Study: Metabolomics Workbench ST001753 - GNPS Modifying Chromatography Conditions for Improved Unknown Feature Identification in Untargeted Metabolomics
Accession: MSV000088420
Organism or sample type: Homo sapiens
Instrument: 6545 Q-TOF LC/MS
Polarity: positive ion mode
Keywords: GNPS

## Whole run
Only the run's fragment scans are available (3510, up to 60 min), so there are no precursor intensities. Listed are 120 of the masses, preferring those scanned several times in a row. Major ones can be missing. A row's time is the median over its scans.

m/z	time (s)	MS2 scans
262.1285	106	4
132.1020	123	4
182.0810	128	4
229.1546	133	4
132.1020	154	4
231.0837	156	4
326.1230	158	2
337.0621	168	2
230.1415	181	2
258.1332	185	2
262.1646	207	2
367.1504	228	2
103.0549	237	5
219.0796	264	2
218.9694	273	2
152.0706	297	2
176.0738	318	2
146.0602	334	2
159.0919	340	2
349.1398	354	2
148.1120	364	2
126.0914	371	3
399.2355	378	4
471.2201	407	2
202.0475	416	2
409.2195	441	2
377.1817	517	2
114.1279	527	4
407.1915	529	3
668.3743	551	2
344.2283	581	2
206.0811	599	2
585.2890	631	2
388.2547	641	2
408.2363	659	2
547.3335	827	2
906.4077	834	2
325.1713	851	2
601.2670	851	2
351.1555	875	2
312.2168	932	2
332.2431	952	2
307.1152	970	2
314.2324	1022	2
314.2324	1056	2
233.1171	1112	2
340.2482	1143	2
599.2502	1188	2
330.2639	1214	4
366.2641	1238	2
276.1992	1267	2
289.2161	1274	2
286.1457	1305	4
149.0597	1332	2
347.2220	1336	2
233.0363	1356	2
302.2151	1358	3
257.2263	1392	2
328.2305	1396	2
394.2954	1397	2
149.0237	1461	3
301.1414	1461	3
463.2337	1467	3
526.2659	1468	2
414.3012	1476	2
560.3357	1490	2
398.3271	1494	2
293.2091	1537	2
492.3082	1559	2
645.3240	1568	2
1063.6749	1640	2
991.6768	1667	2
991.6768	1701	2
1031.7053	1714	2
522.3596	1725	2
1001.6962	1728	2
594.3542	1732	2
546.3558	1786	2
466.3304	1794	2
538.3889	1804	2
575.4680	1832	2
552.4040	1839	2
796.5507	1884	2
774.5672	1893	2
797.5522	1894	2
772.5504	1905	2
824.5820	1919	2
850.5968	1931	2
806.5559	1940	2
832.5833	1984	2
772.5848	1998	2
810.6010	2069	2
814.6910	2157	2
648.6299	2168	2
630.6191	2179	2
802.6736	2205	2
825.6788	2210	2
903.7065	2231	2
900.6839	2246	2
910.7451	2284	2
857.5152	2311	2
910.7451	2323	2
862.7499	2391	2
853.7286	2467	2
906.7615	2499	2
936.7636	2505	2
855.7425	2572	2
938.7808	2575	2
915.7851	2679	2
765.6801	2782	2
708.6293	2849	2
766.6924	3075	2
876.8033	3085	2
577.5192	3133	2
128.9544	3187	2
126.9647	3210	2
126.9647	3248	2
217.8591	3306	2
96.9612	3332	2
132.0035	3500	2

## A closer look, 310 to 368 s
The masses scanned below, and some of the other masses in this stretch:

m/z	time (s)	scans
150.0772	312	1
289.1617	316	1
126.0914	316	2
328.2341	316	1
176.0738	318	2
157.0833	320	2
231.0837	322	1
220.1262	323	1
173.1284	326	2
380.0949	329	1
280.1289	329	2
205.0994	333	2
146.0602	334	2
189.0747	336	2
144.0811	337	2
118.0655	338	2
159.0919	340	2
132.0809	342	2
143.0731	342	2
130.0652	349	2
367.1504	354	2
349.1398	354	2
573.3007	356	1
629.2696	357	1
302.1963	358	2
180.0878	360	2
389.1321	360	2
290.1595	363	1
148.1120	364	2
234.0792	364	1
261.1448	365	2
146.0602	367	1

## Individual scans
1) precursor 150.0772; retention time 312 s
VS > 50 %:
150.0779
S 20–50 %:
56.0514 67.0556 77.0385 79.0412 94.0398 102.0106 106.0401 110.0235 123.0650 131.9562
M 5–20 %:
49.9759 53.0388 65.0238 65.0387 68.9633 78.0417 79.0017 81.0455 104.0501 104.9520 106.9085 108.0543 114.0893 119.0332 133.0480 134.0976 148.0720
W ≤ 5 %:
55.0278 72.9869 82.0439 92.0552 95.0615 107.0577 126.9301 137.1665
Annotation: C6H8N5+; most likely C6H7N5 as [M+H]+. No structure assigned.

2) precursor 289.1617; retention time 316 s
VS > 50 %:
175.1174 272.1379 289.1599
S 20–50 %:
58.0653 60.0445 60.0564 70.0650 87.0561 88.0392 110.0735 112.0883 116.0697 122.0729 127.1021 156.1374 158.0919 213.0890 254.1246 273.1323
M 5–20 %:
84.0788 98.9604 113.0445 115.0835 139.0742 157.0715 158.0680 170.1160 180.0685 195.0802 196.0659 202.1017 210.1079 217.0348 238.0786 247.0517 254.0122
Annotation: Precursor loses H2O + NH3 to 254.1246. Fragments with one fitting formula: 116.0697 C5H10NO2+, 88.0392 C3H6NO2+, 87.0561 C3H7N2O+, 70.0650 C4H8N+, 60.0445 C2H6NO+, 58.0653 C3H8N+. Often a marker: 70.0650 (proline immonium); isomers are possible.

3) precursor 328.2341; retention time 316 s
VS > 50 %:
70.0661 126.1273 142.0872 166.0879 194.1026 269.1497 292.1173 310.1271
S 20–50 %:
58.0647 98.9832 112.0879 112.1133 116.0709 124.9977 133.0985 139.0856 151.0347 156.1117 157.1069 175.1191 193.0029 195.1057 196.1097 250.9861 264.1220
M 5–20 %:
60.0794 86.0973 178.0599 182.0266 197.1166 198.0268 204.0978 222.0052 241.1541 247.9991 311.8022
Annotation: Fragments with one fitting formula: 126.1273 C8H16N+, 116.0709 C5H10NO2+, 58.0647 C3H8N+.

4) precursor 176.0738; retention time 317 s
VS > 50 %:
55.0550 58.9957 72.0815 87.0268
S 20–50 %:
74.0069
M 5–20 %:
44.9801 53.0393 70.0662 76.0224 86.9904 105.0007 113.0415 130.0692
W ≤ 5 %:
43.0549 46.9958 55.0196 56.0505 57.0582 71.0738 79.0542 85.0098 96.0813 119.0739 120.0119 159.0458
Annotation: C7H14NO2S+; most likely C7H13NO2S as [M+H]+. No structure assigned. Estimated probability 0.92.
Chance of each structure for C7H13NO2S [M+H]+:
- 2-propyl-1,3-thiazolidine-4-carboxylic acid, CCCC1NC(C(=O)O)CS1, p=0.42
- 2-propan-2-yl-1,3-thiazolidine-4-carboxylic acid, CC(C)C1NC(C(=O)O)CS1, p=0.15
- other, p=0.43
Annotated peaks:
- 44.9801: CHS+
- 53.0393: C4H5+
- 55.0550: C4H7+
- 58.9957: C2H3S+
- 72.0815: C4H10N+
- 76.0224: C2H6NS+
- 86.9904: C3H3OS+ (loss of C4H11NO)
- 87.0268: C4H7S+ (loss of C3H7NO2)
- 105.0007: C3H5O2S+ (loss of C4H9N)
- 113.0415: C6H9S+ (loss of CH5NO2)
- 130.0692: C6H12NS+ (loss of CH2O2)

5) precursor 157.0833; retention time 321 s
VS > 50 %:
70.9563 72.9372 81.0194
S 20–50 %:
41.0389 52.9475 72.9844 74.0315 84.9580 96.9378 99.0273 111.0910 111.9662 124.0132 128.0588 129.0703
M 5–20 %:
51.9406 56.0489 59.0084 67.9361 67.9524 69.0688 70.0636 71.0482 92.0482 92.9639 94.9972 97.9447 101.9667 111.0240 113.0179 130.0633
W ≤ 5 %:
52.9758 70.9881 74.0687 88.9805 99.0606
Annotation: Fragments with one fitting formula: 111.0910 C6H11N2+, 69.0688 C5H9+.

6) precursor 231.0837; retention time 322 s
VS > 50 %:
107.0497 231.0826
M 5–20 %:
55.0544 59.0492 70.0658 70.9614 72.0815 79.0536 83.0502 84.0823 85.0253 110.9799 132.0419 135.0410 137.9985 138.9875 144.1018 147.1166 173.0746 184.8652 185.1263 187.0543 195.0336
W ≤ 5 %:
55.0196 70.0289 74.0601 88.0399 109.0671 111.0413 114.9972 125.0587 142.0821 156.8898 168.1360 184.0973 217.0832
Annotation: Fragments with one fitting formula: 107.0497 C7H7O+, 79.0536 C6H7+, 74.0601 C3H8NO+, 59.0492 C3H7O+, 55.0544 C4H7+.

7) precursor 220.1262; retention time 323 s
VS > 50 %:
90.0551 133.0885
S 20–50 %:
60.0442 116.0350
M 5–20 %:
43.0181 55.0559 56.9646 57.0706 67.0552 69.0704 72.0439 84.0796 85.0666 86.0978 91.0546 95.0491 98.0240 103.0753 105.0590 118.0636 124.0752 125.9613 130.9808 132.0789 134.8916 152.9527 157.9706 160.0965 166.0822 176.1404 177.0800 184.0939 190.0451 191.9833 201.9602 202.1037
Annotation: Fragments with one fitting formula: 84.0796 C5H10N+.

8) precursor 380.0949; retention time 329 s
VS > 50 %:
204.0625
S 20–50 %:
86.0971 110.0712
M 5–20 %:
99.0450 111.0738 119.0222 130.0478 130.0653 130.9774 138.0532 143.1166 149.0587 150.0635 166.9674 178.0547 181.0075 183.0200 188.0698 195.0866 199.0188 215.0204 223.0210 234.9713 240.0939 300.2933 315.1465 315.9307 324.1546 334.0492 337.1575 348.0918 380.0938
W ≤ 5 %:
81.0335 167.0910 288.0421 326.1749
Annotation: Precursor loses C6H8O6 to 204.0625. Fragments with one fitting formula: 130.0653 C9H8N+, 86.0971 C5H12N+. Often a marker: 86.0971 (leucine or isoleucine immonium); isomers are possible.

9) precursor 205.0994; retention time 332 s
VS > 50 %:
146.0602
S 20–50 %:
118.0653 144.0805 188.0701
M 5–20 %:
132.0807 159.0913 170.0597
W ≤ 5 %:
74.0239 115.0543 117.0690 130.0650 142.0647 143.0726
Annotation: Unassigned.

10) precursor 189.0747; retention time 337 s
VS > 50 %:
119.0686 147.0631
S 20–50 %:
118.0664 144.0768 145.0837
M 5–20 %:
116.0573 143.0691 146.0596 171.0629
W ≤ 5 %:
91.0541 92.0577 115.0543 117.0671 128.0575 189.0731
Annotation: Likely siloxane background ion. Estimated probability 0.95.

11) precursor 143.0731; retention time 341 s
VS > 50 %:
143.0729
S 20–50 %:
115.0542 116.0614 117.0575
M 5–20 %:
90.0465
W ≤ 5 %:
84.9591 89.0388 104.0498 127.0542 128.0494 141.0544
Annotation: Precursor loses HCN to 116.0614. Fragments with one fitting formula: 128.0494 C9H6N+, 115.0542 C9H7+, 89.0388 C7H5+.

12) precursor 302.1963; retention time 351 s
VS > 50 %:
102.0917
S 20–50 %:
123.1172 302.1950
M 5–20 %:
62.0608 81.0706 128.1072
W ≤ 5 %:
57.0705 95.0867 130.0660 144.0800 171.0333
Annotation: [M+H]+ of C15H27NO5; best candidate, uncertain: CC1(C)CC(OC(=O)CCC(=O)O)CC(C)(C)N1CCO. Estimated probability 0.63.
Chance of each structure for C15H27NO5 [M+H]+:
- CC1(C)CC(OC(=O)CCC(=O)O)CC(C)(C)N1CCO, p=0.63
- CC1(C)CC(O)CC(C)(C)N1CCOC(=O)CCC(=O)O, p=0.05
- CCON1C(C)(C)CC(OC(=O)CCC(=O)O)CC1(C)C, p=0.04
- CC(O)N1C(C)(C)CC(OC(=O)CCC(=O)O)CC1(C)C, p=0.03
- other, p=0.25
Annotated peaks:
- 62.0608: C2H8NO+
- 81.0706: C6H9+
- 102.0917: C5H12NO+
- 123.1172: C9H15+
- 128.1072: C7H14NO+
- 302.1950: precursor

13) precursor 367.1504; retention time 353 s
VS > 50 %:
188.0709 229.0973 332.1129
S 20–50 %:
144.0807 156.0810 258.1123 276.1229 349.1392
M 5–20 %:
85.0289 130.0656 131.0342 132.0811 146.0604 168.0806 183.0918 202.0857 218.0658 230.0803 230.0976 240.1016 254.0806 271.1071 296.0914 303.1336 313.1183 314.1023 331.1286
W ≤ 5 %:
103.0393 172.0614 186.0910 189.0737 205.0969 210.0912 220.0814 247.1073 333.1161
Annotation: C17H22N2O7, [M+H]+: 1-beta-D-Glucopyranosyl-L-tryptophan or an isomer (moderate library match). c12ccccc1c(CC(N)C(=O)O)cn2C1OC(CO)C(O)C(O)C1O.
Annotated peaks:
- 85.0289: C4H5O2+
- 130.0656: C9H8N+
- 132.0811: C9H10N+
- 144.0807: C10H10N+
- 146.0604: C9H8NO+
- 156.0810: C11H10N+
- 168.0806: C12H10N+
- 183.0918: C12H11N2+
- 186.0910: C12H12NO+
- 188.0709: C11H10NO2+
- 202.0857: C12H12NO2+
- 210.0912: C14H12NO+
- 218.0658: C8H12NO6+
- 220.0814: C8H14NO6+
- 229.0973: C13H13N2O2+
- 230.0803: C13H12NO3+
- 240.1016: C15H14NO2+
- 258.1123: C15H16NO3+
- 276.1229: C15H18NO4+ (loss of C2H5NO3)
- 303.1336: C16H19N2O4+ (loss of CH2O2 + H2O)
- 314.1023: C17H16NO5+ (loss of 2 H2O + NH3)
- 332.1129: C17H18NO6+ (loss of H2O + NH3)

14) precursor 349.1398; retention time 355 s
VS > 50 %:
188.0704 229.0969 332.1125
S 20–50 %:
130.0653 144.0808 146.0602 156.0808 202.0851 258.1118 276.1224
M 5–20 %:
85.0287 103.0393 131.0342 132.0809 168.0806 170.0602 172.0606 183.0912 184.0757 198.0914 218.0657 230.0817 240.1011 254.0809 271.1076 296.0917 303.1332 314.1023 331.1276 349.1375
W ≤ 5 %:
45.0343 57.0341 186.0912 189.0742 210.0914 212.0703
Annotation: Appears at about the same time as scan 13, and the two masses fit one molecule, C17H22N2O7, as [M+H]+ there and [M+H-H2O]+ here. So this ion is probably C17H21N2O6+.
Annotated peaks:
- 45.0343: C2H5O+
- 85.0287: C4H5O2+
- 103.0393: C4H7O3+
- 130.0653: C9H8N+
- 131.0342: C5H7O4+
- 132.0809: C9H10N+
- 144.0808: C10H10N+
- 146.0602: C9H8NO+
- 156.0808: C11H10N+
- 168.0806: C12H10N+
- 170.0602: C11H8NO+
- 172.0606: C7H10NO4+
- 183.0912: C12H11N2+
- 184.0757: C12H10NO+
- 186.0912: C12H12NO+
- 188.0704: C11H10NO2+
- 198.0914: C13H12NO+
- 202.0851: C12H12NO2+
- 210.0914: C14H12NO+
- 212.0703: C13H10NO2+
- 218.0657: C8H12NO6+
- 229.0969: C13H13N2O2+
- 230.0817: C13H12NO3+
- 240.1011: C15H14NO2+
- 254.0809: C15H12NO3+
- 258.1118: C15H16NO3+ (loss of C2H5NO3)
- 271.1076: C15H15N2O3+ (loss of C2H6O3)
- 276.1224: C15H18NO4+ (loss of C2H3NO2)
- 296.0917: C17H14NO4+ (loss of 2 H2O + NH3)
- 303.1332: C16H19N2O4+ (loss of CH2O2)
- 314.1023: C17H16NO5+ (loss of H2O + NH3)
- 331.1276: C17H19N2O5+ (loss of H2O)
- 332.1125: C17H18NO6+ (loss of NH3)
- 349.1375: precursor

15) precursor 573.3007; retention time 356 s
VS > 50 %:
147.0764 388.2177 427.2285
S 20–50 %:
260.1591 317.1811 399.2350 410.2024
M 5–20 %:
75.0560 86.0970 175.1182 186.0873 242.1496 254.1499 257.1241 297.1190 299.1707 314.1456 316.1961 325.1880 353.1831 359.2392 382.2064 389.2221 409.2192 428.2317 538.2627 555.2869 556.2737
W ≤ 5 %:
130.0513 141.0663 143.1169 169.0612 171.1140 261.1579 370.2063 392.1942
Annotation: Tentatively CCC(C)C(NC(=O)CNC(=O)C(N)CCC(N)=O)C(=O)NC(C)C(=O)NCC(=O)NC(CCC(N)=O)C(=O)O or a related isomer (C23H40N8O9, [M+H]+). Estimated probability 0.51.
Annotated peaks:
- 75.0560: C2H7N2O+
- 86.0970: C5H12N+
- 141.0663: C6H9N2O2+
- 143.1169: C7H15N2O+
- 147.0764: C5H11N2O3+
- 169.0612: C7H9N2O3+
- 175.1182: C6H15N4O2+
- 186.0873: C7H12N3O3+
- 242.1496: C11H20N3O3+
- 254.1499: C12H20N3O3+
- 260.1591: C11H22N3O4+
- 359.2392: C15H31N6O4+
- 388.2177: C16H30N5O6+
- 410.2024: C18H28N5O6+
- 427.2285: C18H31N6O6+
- 538.2627: C23H36N7O8+ (loss of H2O + NH3)
- 555.2869: C23H39N8O8+ (loss of H2O)
- 556.2737: C23H38N7O9+ (loss of NH3)

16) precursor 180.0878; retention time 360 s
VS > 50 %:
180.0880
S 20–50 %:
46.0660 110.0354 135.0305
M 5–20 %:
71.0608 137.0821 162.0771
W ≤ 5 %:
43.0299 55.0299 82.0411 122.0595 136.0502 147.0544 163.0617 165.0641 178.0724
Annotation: [M+H]+ of C7H9N5O; best candidate, uncertain: CN(C)c1nc2nc[nH]c2c(=O)[nH]1. Estimated probability 0.62.
Chance of each structure for C7H9N5O [M+H]+:
- CN(C)c1nc2nc[nH]c2c(=O)[nH]1, p=0.62
- other, p=0.38
Annotated peaks:
- 55.0299: C2H3N2+
- 71.0608: C3H7N2+
- 110.0354: C4H4N3O+ (loss of C3H6N2)
- 135.0305: C5H3N4O+ (loss of C2H7N)
- 137.0821: C6H9N4+ (loss of HNCO)
- 162.0771: C7H8N5+ (loss of H2O)
- 163.0617: C7H7N4O+ (loss of NH3)
- 180.0880: precursor

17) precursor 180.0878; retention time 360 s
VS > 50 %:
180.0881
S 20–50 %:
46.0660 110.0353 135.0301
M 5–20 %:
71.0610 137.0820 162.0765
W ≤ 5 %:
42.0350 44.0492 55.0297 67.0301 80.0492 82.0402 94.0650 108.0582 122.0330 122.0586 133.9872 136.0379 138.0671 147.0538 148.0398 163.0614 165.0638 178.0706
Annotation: [M+H]+ of C7H9N5O; best candidate, uncertain: CN(C)c1nc2nc[nH]c2c(=O)[nH]1. Estimated probability 0.61.
Chance of each structure for C7H9N5O [M+H]+:
- CN(C)c1nc2nc[nH]c2c(=O)[nH]1, p=0.61
- other, p=0.39
Annotated peaks:
- 55.0297: C2H3N2+
- 71.0610: C3H7N2+
- 82.0402: C3H4N3+ (loss of C4H6N2O)
- 110.0353: C4H4N3O+ (loss of C3H6N2)
- 135.0301: C5H3N4O+ (loss of C2H7N)
- 137.0820: C6H9N4+ (loss of HNCO)
- 162.0765: C7H8N5+ (loss of H2O)
- 163.0614: C7H7N4O+ (loss of NH3)
- 180.0881: precursor

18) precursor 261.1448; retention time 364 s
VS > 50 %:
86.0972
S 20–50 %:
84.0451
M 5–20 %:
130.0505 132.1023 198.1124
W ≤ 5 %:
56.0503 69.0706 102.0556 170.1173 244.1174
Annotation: Tentatively 2-[[(4S)-4-amino-4-carboxybutanoyl]amino]hexanoic acid, CCCCC(NC(=O)CCC(N)C(=O)O)C(=O)O or a related isomer (C11H20N2O5, [M+H]+). Estimated probability 0.51.
Annotated peaks:
- 69.0706: C5H9+
- 84.0451: C4H6NO+
- 86.0972: C5H12N+
- 130.0505: C5H8NO3+
- 132.1023: C6H14NO2+
- 170.1173: C9H16NO2+ (loss of C2H5NO3)
- 198.1124: C10H16NO3+ (loss of CH5NO2)
- 244.1174: C11H18NO5+ (loss of NH3)

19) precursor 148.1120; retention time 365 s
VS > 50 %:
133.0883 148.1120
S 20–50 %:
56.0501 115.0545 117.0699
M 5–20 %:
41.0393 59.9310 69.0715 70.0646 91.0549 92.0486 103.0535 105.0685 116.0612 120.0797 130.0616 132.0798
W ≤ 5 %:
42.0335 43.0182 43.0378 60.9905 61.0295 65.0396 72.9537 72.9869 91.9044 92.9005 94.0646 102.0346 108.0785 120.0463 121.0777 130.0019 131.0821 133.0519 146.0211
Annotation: Composition C10H14N+; not identified further. Estimated probability 1.00.
Annotated peaks:
- 41.0393: C3H5+
- 56.0501: C3H6N+ (loss of C7H8)
- 70.0646: C4H8N+ (loss of C6H6)
- 91.0549: C7H7+ (loss of C3H7N)
- 92.0486: C6H6N+ (loss of C4H8)
- 103.0535: C8H7+ (loss of C2H7N)
- 116.0612: C9H8+•
- 117.0699: C9H9+ (loss of CH5N)
- 120.0797: C8H10N+ (loss of C2H4)
- 132.0798: C9H10N+ (loss of CH4)
- 148.1120: precursor

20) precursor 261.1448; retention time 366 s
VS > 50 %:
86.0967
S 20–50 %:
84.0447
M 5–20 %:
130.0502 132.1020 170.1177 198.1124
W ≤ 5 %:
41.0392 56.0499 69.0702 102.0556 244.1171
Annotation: Tentatively 2-[[(4S)-4-amino-4-carboxybutanoyl]amino]hexanoic acid, CCCCC(NC(=O)CCC(N)C(=O)O)C(=O)O or a related isomer (C11H20N2O5, [M+H]+). Estimated probability 0.51.
Annotated peaks:
- 69.0702: C5H9+
- 84.0447: C4H6NO+
- 86.0967: C5H12N+
- 130.0502: C5H8NO3+
- 132.1020: C6H14NO2+
- 170.1177: C9H16NO2+ (loss of C2H5NO3)
- 198.1124: C10H16NO3+ (loss of CH5NO2)

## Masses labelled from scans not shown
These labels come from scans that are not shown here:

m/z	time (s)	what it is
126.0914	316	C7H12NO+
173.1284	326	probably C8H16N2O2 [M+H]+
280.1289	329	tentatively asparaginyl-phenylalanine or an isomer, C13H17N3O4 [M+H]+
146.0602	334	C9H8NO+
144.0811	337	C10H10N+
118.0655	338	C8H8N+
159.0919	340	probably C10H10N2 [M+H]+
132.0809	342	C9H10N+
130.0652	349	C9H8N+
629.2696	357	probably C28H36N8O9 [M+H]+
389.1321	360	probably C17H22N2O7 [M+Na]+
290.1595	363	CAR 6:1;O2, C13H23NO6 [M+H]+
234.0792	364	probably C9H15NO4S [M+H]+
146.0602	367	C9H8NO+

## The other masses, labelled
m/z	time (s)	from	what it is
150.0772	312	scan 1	probably C6H7N5 [M+H]+
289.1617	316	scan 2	unlabelled
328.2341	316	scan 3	unlabelled
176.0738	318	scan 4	probably C7H13NO2S [M+H]+
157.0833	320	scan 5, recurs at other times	unlabelled (perhaps background, or a peak's tail)
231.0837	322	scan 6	unlabelled
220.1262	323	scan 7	unlabelled
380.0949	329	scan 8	unlabelled
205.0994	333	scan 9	unlabelled
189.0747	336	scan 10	probably a siloxane background ion
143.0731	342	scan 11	unlabelled
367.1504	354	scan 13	tentatively 1-beta-D-Glucopyranosyl-L-tryptophan or an isomer, C17H22N2O7 [M+H]+
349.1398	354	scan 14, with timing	probably [M+H-H2O]+ of the molecule that gives 367.1504 (tentatively 1-beta-D-Glucopyranosyl-L-tryptophan or an isomer)
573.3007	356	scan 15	tentatively CCC(C)C(NC(=O)CNC(=O)C(N)CCC(N)=O)C(=O)NC(C)C(=O)NCC(=O)NC(CCC(N)=O)C(=O)O or an isomer, C23H40N8O9 [M+H]+
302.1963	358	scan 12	tentatively CC1(C)CC(OC(=O)CCC(=O)O)CC(C)(C)N1CCO, C15H27NO5 [M+H]+, usually a lab contaminant
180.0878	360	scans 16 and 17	tentatively CN(C)c1nc2nc[nH]c2c(=O)[nH]1, C7H9N5O [M+H]+
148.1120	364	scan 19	C10H14N+
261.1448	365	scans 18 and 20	tentatively 2-[[(4S)-4-amino-4-carboxybutanoyl]amino]hexanoic acid or an isomer, C11H20N2O5 [M+H]+

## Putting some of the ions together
- At 354 s, 2 masses probably come from one molecule, tentatively 1-beta-D-Glucopyranosyl-L-tryptophan or an isomer (C17H22N2O7): 367.1504 [M+H]+ and 349.1398 [M+H-H2O]+.